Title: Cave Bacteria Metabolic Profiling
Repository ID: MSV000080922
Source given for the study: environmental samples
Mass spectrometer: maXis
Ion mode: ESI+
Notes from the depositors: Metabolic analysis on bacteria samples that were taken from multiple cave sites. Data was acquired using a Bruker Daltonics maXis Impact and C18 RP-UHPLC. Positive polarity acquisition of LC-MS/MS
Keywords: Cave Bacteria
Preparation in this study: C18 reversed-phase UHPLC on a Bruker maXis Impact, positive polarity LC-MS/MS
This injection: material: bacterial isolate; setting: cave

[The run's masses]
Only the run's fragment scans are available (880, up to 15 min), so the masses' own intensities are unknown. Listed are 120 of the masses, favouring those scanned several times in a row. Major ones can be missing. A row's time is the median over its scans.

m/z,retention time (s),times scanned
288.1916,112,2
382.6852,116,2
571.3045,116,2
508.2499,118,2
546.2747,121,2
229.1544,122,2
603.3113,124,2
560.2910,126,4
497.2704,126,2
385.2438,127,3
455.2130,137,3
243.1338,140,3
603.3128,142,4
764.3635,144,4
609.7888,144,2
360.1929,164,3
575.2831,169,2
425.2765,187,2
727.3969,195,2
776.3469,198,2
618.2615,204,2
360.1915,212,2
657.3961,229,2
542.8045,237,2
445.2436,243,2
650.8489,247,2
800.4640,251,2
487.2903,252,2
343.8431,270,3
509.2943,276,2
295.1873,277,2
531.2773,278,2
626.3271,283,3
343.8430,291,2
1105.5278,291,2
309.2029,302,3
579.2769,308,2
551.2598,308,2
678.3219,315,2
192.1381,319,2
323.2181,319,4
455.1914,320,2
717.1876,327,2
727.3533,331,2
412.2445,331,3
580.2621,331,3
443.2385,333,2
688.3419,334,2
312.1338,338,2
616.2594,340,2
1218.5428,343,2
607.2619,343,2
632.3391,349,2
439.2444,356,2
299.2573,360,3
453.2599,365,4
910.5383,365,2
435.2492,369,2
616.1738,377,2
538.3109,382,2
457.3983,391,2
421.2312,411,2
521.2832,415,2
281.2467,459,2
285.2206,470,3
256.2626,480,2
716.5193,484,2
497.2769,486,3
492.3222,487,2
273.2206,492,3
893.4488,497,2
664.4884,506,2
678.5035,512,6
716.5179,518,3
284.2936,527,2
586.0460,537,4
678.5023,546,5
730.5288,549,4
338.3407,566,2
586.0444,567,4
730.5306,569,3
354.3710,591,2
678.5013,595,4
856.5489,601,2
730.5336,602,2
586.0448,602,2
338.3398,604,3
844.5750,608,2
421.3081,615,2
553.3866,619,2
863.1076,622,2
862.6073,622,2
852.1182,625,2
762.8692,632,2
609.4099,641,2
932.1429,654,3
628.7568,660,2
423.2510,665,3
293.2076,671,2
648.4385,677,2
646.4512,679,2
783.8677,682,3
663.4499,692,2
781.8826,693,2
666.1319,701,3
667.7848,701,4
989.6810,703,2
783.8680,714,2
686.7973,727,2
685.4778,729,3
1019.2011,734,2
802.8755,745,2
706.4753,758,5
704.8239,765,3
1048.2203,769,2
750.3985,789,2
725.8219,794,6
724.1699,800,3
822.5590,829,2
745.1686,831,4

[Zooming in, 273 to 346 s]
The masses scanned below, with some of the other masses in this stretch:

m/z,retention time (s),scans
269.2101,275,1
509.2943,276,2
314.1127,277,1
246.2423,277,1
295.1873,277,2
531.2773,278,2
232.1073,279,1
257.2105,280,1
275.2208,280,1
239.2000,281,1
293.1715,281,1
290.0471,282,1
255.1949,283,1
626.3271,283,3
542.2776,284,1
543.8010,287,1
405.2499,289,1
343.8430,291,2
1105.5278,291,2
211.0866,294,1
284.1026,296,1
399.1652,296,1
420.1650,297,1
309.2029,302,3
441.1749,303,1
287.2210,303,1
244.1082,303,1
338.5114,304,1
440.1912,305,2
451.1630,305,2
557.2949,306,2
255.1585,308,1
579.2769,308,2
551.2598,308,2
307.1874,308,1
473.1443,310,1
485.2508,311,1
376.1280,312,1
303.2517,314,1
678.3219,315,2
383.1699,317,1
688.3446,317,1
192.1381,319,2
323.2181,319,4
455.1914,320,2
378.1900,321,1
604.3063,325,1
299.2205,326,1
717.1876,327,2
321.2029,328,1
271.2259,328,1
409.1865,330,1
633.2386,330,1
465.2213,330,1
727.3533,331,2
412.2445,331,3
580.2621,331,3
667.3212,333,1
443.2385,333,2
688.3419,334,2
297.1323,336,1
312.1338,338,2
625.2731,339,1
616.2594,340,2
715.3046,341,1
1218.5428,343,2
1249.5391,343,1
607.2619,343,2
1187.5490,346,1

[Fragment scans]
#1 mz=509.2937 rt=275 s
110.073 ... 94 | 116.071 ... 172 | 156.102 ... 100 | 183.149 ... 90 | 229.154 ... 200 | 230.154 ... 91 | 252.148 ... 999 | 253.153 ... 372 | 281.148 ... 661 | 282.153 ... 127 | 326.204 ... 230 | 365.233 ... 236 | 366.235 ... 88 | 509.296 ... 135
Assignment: Tentative composition C25H41N4O7+.
Peak assignments:
116.071 = C5H10NO2+
156.102 = C8H14NO2+
183.149 = C10H19N2O+
229.154 = C11H21N2O3+
252.148 = C16H18N3+
509.296 = precursor

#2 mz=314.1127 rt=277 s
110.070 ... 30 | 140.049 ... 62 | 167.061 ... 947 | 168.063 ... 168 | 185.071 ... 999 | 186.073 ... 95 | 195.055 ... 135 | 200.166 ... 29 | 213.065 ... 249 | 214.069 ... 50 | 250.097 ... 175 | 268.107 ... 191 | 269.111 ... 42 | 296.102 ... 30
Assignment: [M+H]+ of C16H15N3O4; best candidate, uncertain: CC(O)C(NC(=O)c1cc2c(cn1)[nH]c1ccccc12)C(=O)O.
Chance of each structure for C16H15N3O4 [M+H]+:
CC(O)C(NC(=O)c1cc2c(cn1)[nH]c1ccccc12)C(=O)O, p=61%
CC(O)C(NC(=O)c1nccc2c1[nH]c1ccccc12)C(=O)O (in silico), p=4%
something else, p=35%
Peak assignments:
140.049 = C10H6N+
167.061 = C11H7N2+
185.071 = C11H9N2O+
195.055 = C12H7N2O+
213.065 = C12H9N2O2+
250.097 = C15H12N3O+ loss of CH2O2 + H2O
268.107 = C15H14N3O2+ loss of CH2O2

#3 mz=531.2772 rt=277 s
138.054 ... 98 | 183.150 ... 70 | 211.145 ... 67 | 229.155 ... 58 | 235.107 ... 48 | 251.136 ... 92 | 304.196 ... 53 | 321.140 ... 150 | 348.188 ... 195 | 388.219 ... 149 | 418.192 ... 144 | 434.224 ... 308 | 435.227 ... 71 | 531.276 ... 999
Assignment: C25H40N4NaO7+; most likely C25H40N4O7 as [M+Na]+. No structure assigned. Class: Polypeptides. This ion alone may not settle the call.
Peak assignments:
183.150 = C10H19N2O+
348.188 = C16H27N3NaO4+
418.192 = C19H29N3NaO6+
531.276 = precursor

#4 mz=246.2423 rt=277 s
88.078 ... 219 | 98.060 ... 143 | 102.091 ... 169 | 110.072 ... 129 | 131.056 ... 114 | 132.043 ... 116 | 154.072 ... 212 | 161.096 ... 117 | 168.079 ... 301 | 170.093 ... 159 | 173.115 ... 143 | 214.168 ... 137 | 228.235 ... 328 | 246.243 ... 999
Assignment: Tentative composition C14H32NO2+. A better scan would help confirm this.

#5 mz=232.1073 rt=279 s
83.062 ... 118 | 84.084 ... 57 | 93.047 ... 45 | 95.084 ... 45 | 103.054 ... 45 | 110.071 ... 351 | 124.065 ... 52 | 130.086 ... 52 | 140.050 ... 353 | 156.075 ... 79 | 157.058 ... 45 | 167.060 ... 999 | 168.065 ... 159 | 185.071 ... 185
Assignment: Tentative formulas, best first: C12H14N3O2+ 0.85. If right, neutral C12H13N3O2, [M+H]+. If C12H14N3O2+: assigned product ions: 185.071 C11H9N2O+, 167.060 C11H7N2+, 156.075 C6H10N3O2+, 140.050 C10H6N+, 110.071 C5H8N3+, 103.054 C8H7+, 95.084 C7H11+, 83.062 C4H7N2+. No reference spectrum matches.

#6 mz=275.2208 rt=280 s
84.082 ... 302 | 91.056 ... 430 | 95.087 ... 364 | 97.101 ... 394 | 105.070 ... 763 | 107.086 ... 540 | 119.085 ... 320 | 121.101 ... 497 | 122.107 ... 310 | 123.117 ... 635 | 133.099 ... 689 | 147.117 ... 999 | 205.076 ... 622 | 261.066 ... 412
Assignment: By mass alone: 97.101 C7H13+, 84.082 C5H10N+. Commonly read as 84.082 (lysine or pipecolate immonium), though other structures fit. No formula scored well. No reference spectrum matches.

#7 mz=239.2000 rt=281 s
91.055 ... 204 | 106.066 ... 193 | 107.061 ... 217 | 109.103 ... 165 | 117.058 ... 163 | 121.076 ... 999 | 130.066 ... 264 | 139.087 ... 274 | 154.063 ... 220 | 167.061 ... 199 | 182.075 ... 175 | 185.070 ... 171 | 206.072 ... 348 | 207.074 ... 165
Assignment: By mass alone: 109.103 C8H13+. No formula scored well. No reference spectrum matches.

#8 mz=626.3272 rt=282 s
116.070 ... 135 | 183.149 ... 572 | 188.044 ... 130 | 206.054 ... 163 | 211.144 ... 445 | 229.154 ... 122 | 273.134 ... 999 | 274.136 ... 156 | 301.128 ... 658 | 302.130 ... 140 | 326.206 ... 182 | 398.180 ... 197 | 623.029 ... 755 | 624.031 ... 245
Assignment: C31H44N7O7+; most likely C31H43N7O7 as [M+H]+. No structure assigned.
Peak assignments:
183.149 = C10H19N2O+
188.044 = C9H6N3O2+
211.144 = C11H19N2O2+
229.154 = C11H21N2O3+

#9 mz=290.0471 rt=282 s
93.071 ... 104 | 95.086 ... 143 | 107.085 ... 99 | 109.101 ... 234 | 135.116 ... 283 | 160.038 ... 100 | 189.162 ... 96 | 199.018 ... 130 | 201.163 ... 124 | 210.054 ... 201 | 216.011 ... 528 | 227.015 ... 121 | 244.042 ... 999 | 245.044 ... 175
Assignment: C14H12NO4S+; most likely C14H11NO4S as [M+H]+. No structure assigned. A better scan would help confirm this.
Chance of each structure for C14H11NO4S [M+H]+:
O=C1C2=C(SCCC(C(=O)O)N2)C(=O)c2ccccc21 (in silico), p=18%
something else, p=82%
Peak assignments:
160.038 = C9H6NO2+
210.054 = C13H8NO2+ loss of CH4O2S
216.011 = C11H6NO2S+ loss of C3H6O2
227.015 = C13H7O2S+ loss of CH5NO2
244.042 = C13H10NO2S+ loss of CH2O2

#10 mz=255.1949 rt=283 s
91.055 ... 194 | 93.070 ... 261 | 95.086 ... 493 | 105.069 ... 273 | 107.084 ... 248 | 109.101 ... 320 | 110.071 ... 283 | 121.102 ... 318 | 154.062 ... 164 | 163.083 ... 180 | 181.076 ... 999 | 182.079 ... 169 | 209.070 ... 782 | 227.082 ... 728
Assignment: Tentative composition C15H27O3+. Much of the strong signal is not assigned to this ion.

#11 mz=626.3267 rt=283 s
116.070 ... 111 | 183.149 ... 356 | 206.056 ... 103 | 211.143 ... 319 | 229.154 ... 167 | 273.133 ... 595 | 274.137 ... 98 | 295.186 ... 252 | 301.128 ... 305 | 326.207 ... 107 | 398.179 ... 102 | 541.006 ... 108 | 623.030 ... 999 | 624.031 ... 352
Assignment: C31H44N7O7+; most likely C31H43N7O7 as [M+H]+. No structure assigned.
Peak assignments:
116.070 = C5H10NO2+
183.149 = C10H19N2O+
206.056 = C9H8N3O3+
229.154 = C11H21N2O3+

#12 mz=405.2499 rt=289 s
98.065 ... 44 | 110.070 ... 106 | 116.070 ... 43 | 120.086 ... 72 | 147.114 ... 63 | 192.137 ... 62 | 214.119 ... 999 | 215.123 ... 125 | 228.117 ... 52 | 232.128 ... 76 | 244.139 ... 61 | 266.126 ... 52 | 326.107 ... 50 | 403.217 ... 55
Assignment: Tentative composition C24H34N2NaO2+. This ion alone may not settle the call.
Peak assignments:
116.070 = C5H10NO2+
214.119 = C12H17NNaO+
232.128 = C12H19NNaO2+

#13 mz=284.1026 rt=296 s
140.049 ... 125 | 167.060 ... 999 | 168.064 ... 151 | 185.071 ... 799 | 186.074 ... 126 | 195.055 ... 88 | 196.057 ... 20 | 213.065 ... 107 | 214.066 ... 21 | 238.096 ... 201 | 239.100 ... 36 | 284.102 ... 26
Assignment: [M+H]+ of C15H13N3O3; best candidate, uncertain: 2-(9H-pyrido[3,4-b]indole-3-carbonylamino)propanoic acid, CC(NC(=O)c1cc2c(cn1)[nH]c1ccccc12)C(=O)O. Class: Indoles and derivatives.
Chance of each structure for C15H13N3O3 [M+H]+:
2-(9H-pyrido[3,4-b]indole-3-carbonylamino)propanoic acid, CC(NC(=O)c1cc2c(cn1)[nH]c1ccccc12)C(=O)O, p=51%
CC(NC(=O)c1nccc2c1[nH]c1ccccc12)C(=O)O (in silico), p=8%
something else, p=41%
Peak assignments:
140.049 = C10H6N+
167.060 = C11H7N2+
185.071 = C11H9N2O+ loss of C4H5NO2
195.055 = C12H7N2O+ loss of C3H7NO2
213.065 = C12H9N2O2+ loss of C3H5NO
238.096 = C14H12N3O+ loss of CH2O2
284.102 = precursor

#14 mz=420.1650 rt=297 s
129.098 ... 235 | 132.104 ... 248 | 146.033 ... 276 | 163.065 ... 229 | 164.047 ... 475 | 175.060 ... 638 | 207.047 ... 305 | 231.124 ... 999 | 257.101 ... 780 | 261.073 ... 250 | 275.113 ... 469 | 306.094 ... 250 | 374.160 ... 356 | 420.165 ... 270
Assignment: C22H22N5O4+; most likely C22H21N5O4 as [M+H]+. No structure assigned. A better scan would help confirm this.
Peak assignments:
132.104 = C6H14NO2+
146.033 = C7H4N3O+
164.047 = C7H6N3O2+
231.124 = C12H15N4O+
257.101 = C13H13N4O2+
275.113 = C13H15N4O3+
374.160 = C21H20N5O2+ loss of CH2O2
420.165 = precursor

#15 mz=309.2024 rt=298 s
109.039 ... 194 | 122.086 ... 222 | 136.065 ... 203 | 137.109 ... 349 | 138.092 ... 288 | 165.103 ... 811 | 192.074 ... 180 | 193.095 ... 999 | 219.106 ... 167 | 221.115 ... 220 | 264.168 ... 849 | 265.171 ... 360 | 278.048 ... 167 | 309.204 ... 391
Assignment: By mass alone: 137.109 C8H13N2+. Tentative formulas, best first: C13H29N2O6+ 0.17. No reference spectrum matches.

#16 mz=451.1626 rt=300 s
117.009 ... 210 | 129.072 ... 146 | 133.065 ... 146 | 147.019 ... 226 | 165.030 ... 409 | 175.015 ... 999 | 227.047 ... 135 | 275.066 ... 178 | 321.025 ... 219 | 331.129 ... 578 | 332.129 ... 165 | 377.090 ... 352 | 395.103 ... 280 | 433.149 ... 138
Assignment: Tentative composition C19H33O8P2+.
Peak assignments:
133.065 = C9H9O+
147.019 = C5H8O3P+
165.030 = C5H10O4P+
175.015 = C6H8O4P+
321.025 = C11H15O7P2+
377.090 = C15H23O7P2+ loss of C4H10O
395.103 = C15H25O8P2+ loss of C4H8
433.149 = C19H31O7P2+ loss of H2O

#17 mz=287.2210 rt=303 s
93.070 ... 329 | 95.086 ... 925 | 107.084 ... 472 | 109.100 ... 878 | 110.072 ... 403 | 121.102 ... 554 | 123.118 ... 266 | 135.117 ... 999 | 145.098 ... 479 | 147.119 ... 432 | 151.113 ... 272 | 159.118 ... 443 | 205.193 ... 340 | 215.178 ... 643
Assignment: By mass alone: 123.118 C9H15+, 95.086 C7H11+. No formula scored well. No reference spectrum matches.

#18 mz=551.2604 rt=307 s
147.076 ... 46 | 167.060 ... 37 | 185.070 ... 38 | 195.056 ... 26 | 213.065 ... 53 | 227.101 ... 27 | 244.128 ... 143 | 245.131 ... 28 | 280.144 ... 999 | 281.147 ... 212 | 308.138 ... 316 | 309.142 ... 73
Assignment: C28H35N6O6+; most likely C28H34N6O6 as [M+H]+. No structure assigned. Class: Carboxylic acids and derivatives.
Peak assignments:
147.076 = C5H11N2O3+
213.065 = C12H9N2O2+

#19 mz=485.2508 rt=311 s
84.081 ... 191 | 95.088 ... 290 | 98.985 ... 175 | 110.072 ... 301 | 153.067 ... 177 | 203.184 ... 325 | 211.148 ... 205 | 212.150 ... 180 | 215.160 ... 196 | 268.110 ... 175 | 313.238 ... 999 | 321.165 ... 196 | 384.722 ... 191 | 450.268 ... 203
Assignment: By mass alone: 84.081 C5H10N+. Commonly read as 84.081 (lysine or pipecolate immonium), though other structures fit. No formula scored well. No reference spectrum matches.

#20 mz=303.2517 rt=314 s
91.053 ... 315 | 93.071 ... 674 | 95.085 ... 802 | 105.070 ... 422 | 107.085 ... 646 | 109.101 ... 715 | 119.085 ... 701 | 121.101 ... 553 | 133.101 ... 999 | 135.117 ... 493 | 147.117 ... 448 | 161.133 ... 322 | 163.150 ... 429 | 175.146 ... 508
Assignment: Tentative formulas, best first: C17H35O4+ 0.51. If right, neutral C17H34O4, [M+H]+. If C17H35O4+: fragment formulas: 163.150 C12H19+, 161.133 C12H17+, 147.117 C11H15+, 135.117 C10H15+, 133.101 C10H13+, 121.101 C9H13+, 119.085 C9H11+, 109.101 C8H13+, 107.085 C8H11+, 105.070 C8H9+, 95.085 C7H11+, 93.071 C7H9+, 91.053 C7H7+. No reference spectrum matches.

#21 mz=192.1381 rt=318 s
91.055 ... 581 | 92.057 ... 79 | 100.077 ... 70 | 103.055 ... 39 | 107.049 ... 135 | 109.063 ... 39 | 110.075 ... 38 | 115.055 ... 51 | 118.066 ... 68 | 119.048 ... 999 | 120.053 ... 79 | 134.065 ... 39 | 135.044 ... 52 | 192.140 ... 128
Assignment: Composition C12H18NO+; not identified further. Class: Benzene and substituted derivatives.
Peak assignments:
91.055 = C7H7+
100.077 = C5H10NO+ loss of C7H8
107.049 = C7H7O+ loss of C5H11N
115.055 = C9H7+
118.066 = C8H8N+ loss of C4H10O
119.048 = C8H7O+ loss of C4H11N
192.140 = precursor

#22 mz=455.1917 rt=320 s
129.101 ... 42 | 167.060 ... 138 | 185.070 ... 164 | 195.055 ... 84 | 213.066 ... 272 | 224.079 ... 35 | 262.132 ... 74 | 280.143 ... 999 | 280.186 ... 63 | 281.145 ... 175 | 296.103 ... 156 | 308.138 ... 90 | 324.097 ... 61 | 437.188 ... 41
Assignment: Tentative composition C23H27N4O6+.
Peak assignments:
129.101 = C6H13N2O+
167.060 = C11H7N2+
185.070 = C11H9N2O+
195.055 = C12H7N2O+
213.066 = C12H9N2O2+
280.143 = C17H18N3O+
296.103 = C16H14N3O3+
308.138 = C18H18N3O2+
324.097 = C17H14N3O4+

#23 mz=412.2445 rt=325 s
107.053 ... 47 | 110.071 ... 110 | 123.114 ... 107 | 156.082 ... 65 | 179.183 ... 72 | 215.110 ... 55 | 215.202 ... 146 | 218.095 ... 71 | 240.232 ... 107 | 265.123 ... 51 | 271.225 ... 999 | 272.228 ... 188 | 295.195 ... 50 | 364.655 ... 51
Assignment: [M+H]+ of LPE 13:0, C18H38NO7P (rule-based lipid annotation).
Peak assignments:
156.082 = C11H10N+
215.202 = C13H27O2+
240.232 = C15H30NO+
265.123 = C11H22O5P+
271.225 = C16H31O3+

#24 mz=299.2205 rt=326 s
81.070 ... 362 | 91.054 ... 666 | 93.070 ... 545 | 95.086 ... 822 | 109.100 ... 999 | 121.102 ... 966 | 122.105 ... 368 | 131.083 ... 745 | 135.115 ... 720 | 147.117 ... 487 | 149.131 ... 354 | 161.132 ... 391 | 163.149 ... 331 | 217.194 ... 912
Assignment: Tentative composition C17H31O4+.
Peak assignments:
81.070 = C6H9+
91.054 = C7H7+
93.070 = C7H9+
95.086 = C7H11+
109.100 = C8H13+
121.102 = C9H13+
147.117 = C11H15+
149.131 = C11H17+
161.132 = C12H17+
163.149 = C12H19+
217.194 = C16H25+

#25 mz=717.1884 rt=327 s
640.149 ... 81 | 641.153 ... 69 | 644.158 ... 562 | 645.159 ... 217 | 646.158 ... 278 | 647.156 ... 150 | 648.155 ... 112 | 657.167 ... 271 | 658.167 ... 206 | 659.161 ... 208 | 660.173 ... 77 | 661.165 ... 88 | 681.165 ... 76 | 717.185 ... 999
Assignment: Precursor loses 2 H2O to 681.165, C2H4O2 to 657.167. Tentative formulas, best first: C31H33N4O16+ 0.16; C43H29N2O9+ 0.09. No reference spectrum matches.

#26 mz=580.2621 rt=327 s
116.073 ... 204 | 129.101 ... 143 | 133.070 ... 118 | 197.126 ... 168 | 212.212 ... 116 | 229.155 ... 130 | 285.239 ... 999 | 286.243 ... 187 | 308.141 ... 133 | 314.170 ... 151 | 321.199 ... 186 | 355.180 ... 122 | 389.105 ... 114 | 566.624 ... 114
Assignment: C22H48NO12P2+; most likely C22H47NO12P2 as [M+H]+. No structure assigned. Class: Glycerophospholipids. A better scan would help confirm this.
Chance of each structure for C22H47NO12P2 [M+H]+:
CCCCCCCCCCCCCC(=O)OCC(O)COP(=O)(O)OCC(O)COP(=O)(O)OCCN (in silico), p=10%
CCCCCCCCCCCCCC(=O)OC(CO)COP(=O)(O)OCC(O)COP(=O)(O)OCCN (in silico), p=5%
something else, p=85%
Peak assignments:
285.239 = C17H33O3+
355.180 = C15H33O5P2+

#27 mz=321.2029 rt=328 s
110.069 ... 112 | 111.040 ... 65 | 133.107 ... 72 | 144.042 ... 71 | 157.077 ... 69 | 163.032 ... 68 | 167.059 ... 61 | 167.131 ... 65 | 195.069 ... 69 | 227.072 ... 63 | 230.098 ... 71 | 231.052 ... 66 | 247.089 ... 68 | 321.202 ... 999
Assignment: Tentative composition C17H30NaO4+. This ion alone may not settle the call.

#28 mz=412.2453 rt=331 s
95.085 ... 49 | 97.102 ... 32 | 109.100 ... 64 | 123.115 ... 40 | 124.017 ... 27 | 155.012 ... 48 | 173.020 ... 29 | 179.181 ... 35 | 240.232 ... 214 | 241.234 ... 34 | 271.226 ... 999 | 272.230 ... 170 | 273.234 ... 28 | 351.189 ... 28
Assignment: [M+H]+ of LPE 13:0, C18H38NO7P (rule-based lipid annotation). The spectrum gives chain length, not branching or attachment site.
Peak assignments:
95.085 = C7H11+
109.100 = C8H13+
240.232 = C15H30NO+
271.226 = C16H31O3+

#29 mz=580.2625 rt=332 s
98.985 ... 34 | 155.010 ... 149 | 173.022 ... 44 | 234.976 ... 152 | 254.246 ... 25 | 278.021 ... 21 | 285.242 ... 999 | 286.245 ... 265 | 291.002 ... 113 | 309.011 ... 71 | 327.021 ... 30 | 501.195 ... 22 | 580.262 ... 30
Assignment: Composition C22H48NO12P2+; not identified further. Class: Glycerophospholipids.
Peak assignments:
155.010 = C3H8O5P+
234.976 = C3H9O8P2+
285.242 = C17H33O3+
580.262 = precursor

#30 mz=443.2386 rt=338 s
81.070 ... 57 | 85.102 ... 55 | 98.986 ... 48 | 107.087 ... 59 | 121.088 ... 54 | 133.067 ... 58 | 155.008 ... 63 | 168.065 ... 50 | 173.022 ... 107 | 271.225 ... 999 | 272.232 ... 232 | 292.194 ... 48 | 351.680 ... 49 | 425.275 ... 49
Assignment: Probably LPG 13:0, C19H39O9P, as [M+H]+.
Peak assignments:
81.070 = C6H9+
85.102 = C6H13+
98.986 = H4O4P+
107.087 = C8H11+
121.088 = C5H13O3+
133.067 = C9H9O+
271.225 = C16H31O3+

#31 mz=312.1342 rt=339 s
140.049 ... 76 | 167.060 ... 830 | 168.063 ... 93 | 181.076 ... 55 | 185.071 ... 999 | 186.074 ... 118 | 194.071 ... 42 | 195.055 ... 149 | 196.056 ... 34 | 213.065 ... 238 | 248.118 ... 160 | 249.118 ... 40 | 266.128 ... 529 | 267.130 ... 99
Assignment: [M+H]+ of C17H17N3O3; best candidate, uncertain: CC(C)C(NC(=O)c1cc2c(cn1)[nH]c1ccccc12)C(=O)O.
Chance of each structure for C17H17N3O3 [M+H]+:
CC(C)C(NC(=O)c1cc2c(cn1)[nH]c1ccccc12)C(=O)O, p=58%
CC(C)C(NC(=O)c1nccc2c1[nH]c1ccccc12)C(=O)O (in silico), p=5%
something else, p=37%
Peak assignments:
140.049 = C10H6N+
167.060 = C11H7N2+
181.076 = C12H9N2+
185.071 = C11H9N2O+
194.071 = C12H8N3+
195.055 = C12H7N2O+
213.065 = C12H9N2O2+ loss of C5H9NO
248.118 = C16H14N3+ loss of CH2O2 + H2O
266.128 = C16H16N3O+ loss of CH2O2

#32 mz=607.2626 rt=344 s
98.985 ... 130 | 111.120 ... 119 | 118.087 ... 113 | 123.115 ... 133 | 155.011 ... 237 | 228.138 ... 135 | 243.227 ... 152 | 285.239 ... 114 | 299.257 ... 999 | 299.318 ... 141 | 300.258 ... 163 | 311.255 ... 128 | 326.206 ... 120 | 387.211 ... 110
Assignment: By mass alone: 118.087 C5H12NO2+. No formula scored well. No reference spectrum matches.

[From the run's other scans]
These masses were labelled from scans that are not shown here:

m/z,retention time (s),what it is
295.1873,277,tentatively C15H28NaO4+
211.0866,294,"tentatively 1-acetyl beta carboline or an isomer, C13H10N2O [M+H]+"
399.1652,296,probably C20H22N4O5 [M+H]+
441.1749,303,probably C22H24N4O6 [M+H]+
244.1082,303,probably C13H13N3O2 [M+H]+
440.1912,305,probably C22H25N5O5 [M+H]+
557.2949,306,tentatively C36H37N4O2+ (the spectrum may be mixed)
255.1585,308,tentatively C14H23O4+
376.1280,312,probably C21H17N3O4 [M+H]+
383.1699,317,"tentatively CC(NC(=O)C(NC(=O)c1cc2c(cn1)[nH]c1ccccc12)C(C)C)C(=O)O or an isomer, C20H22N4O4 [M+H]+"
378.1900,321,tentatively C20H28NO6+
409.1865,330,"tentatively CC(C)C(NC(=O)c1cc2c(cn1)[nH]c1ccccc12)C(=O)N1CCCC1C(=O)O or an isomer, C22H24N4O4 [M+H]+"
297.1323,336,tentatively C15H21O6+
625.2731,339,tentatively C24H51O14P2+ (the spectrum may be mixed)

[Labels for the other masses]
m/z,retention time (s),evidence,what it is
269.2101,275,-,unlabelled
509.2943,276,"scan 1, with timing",probably [M+H]+ of the molecule that gives 531.2773 (C25H40N4O7)
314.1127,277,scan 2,"tentatively CC(O)C(NC(=O)c1cc2c(cn1)[nH]c1ccccc12)C(=O)O, C16H15N3O4 [M+H]+"
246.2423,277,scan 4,tentatively C14H32NO2+
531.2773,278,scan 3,probably C25H40N4O7 [M+Na]+
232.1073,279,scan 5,unlabelled
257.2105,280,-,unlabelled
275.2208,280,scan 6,unlabelled
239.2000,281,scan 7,unlabelled
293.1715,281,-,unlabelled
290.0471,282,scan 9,probably C14H11NO4S [M+H]+
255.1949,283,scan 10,tentatively C15H27O3+ (the spectrum may be mixed)
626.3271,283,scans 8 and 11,probably C31H43N7O7 [M+H]+
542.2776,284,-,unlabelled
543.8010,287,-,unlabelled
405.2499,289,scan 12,tentatively C24H34N2NaO2+
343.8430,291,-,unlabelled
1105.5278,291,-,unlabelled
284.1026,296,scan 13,"tentatively 2-(9H-pyrido[3,4-b]indole-3-carbonylamino)propanoic acid, C15H13N3O3 [M+H]+"
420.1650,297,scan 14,probably C22H21N5O4 [M+H]+
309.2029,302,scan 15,unlabelled
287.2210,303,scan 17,unlabelled
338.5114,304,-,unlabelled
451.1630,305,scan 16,tentatively C19H33O8P2+
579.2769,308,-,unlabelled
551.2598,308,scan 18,probably C28H34N6O6 [M+H]+
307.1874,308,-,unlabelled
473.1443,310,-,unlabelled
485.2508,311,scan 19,unlabelled
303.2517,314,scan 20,unlabelled
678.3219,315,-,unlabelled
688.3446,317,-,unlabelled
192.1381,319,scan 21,C12H18NO+
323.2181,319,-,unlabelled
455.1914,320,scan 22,tentatively C23H27N4O6+
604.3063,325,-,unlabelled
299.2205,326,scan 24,tentatively C17H31O4+
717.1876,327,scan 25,unlabelled
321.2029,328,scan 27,tentatively C17H30NaO4+
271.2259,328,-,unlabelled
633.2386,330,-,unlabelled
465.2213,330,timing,"probably [M+Na]+ of the molecule that gives 443.2385 (likely LPG 13:0), often an added standard"
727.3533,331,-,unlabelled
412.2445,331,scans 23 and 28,"LPE 13:0, C18H38NO7P [M+H]+"
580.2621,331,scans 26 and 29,probably C22H47NO12P2 [M+H]+
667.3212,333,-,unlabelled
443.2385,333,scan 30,"likely LPG 13:0, C19H39O9P [M+H]+, often an added standard"
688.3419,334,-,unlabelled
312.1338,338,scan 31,"tentatively CC(C)C(NC(=O)c1cc2c(cn1)[nH]c1ccccc12)C(=O)O, C17H17N3O3 [M+H]+"
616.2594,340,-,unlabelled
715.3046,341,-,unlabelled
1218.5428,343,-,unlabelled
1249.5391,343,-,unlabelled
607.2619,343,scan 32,unlabelled
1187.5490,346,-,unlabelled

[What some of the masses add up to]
- At 278 s, 2 masses probably come from one molecule, C25H40N4O7: 531.2773 [M+Na]+ and 509.2943 [M+H]+.
- At 333 s, 2 masses probably come from one molecule, likely LPG 13:0 (C19H39O9P), often an added standard: 443.2385 [M+H]+ and 465.2213 [M+Na]+.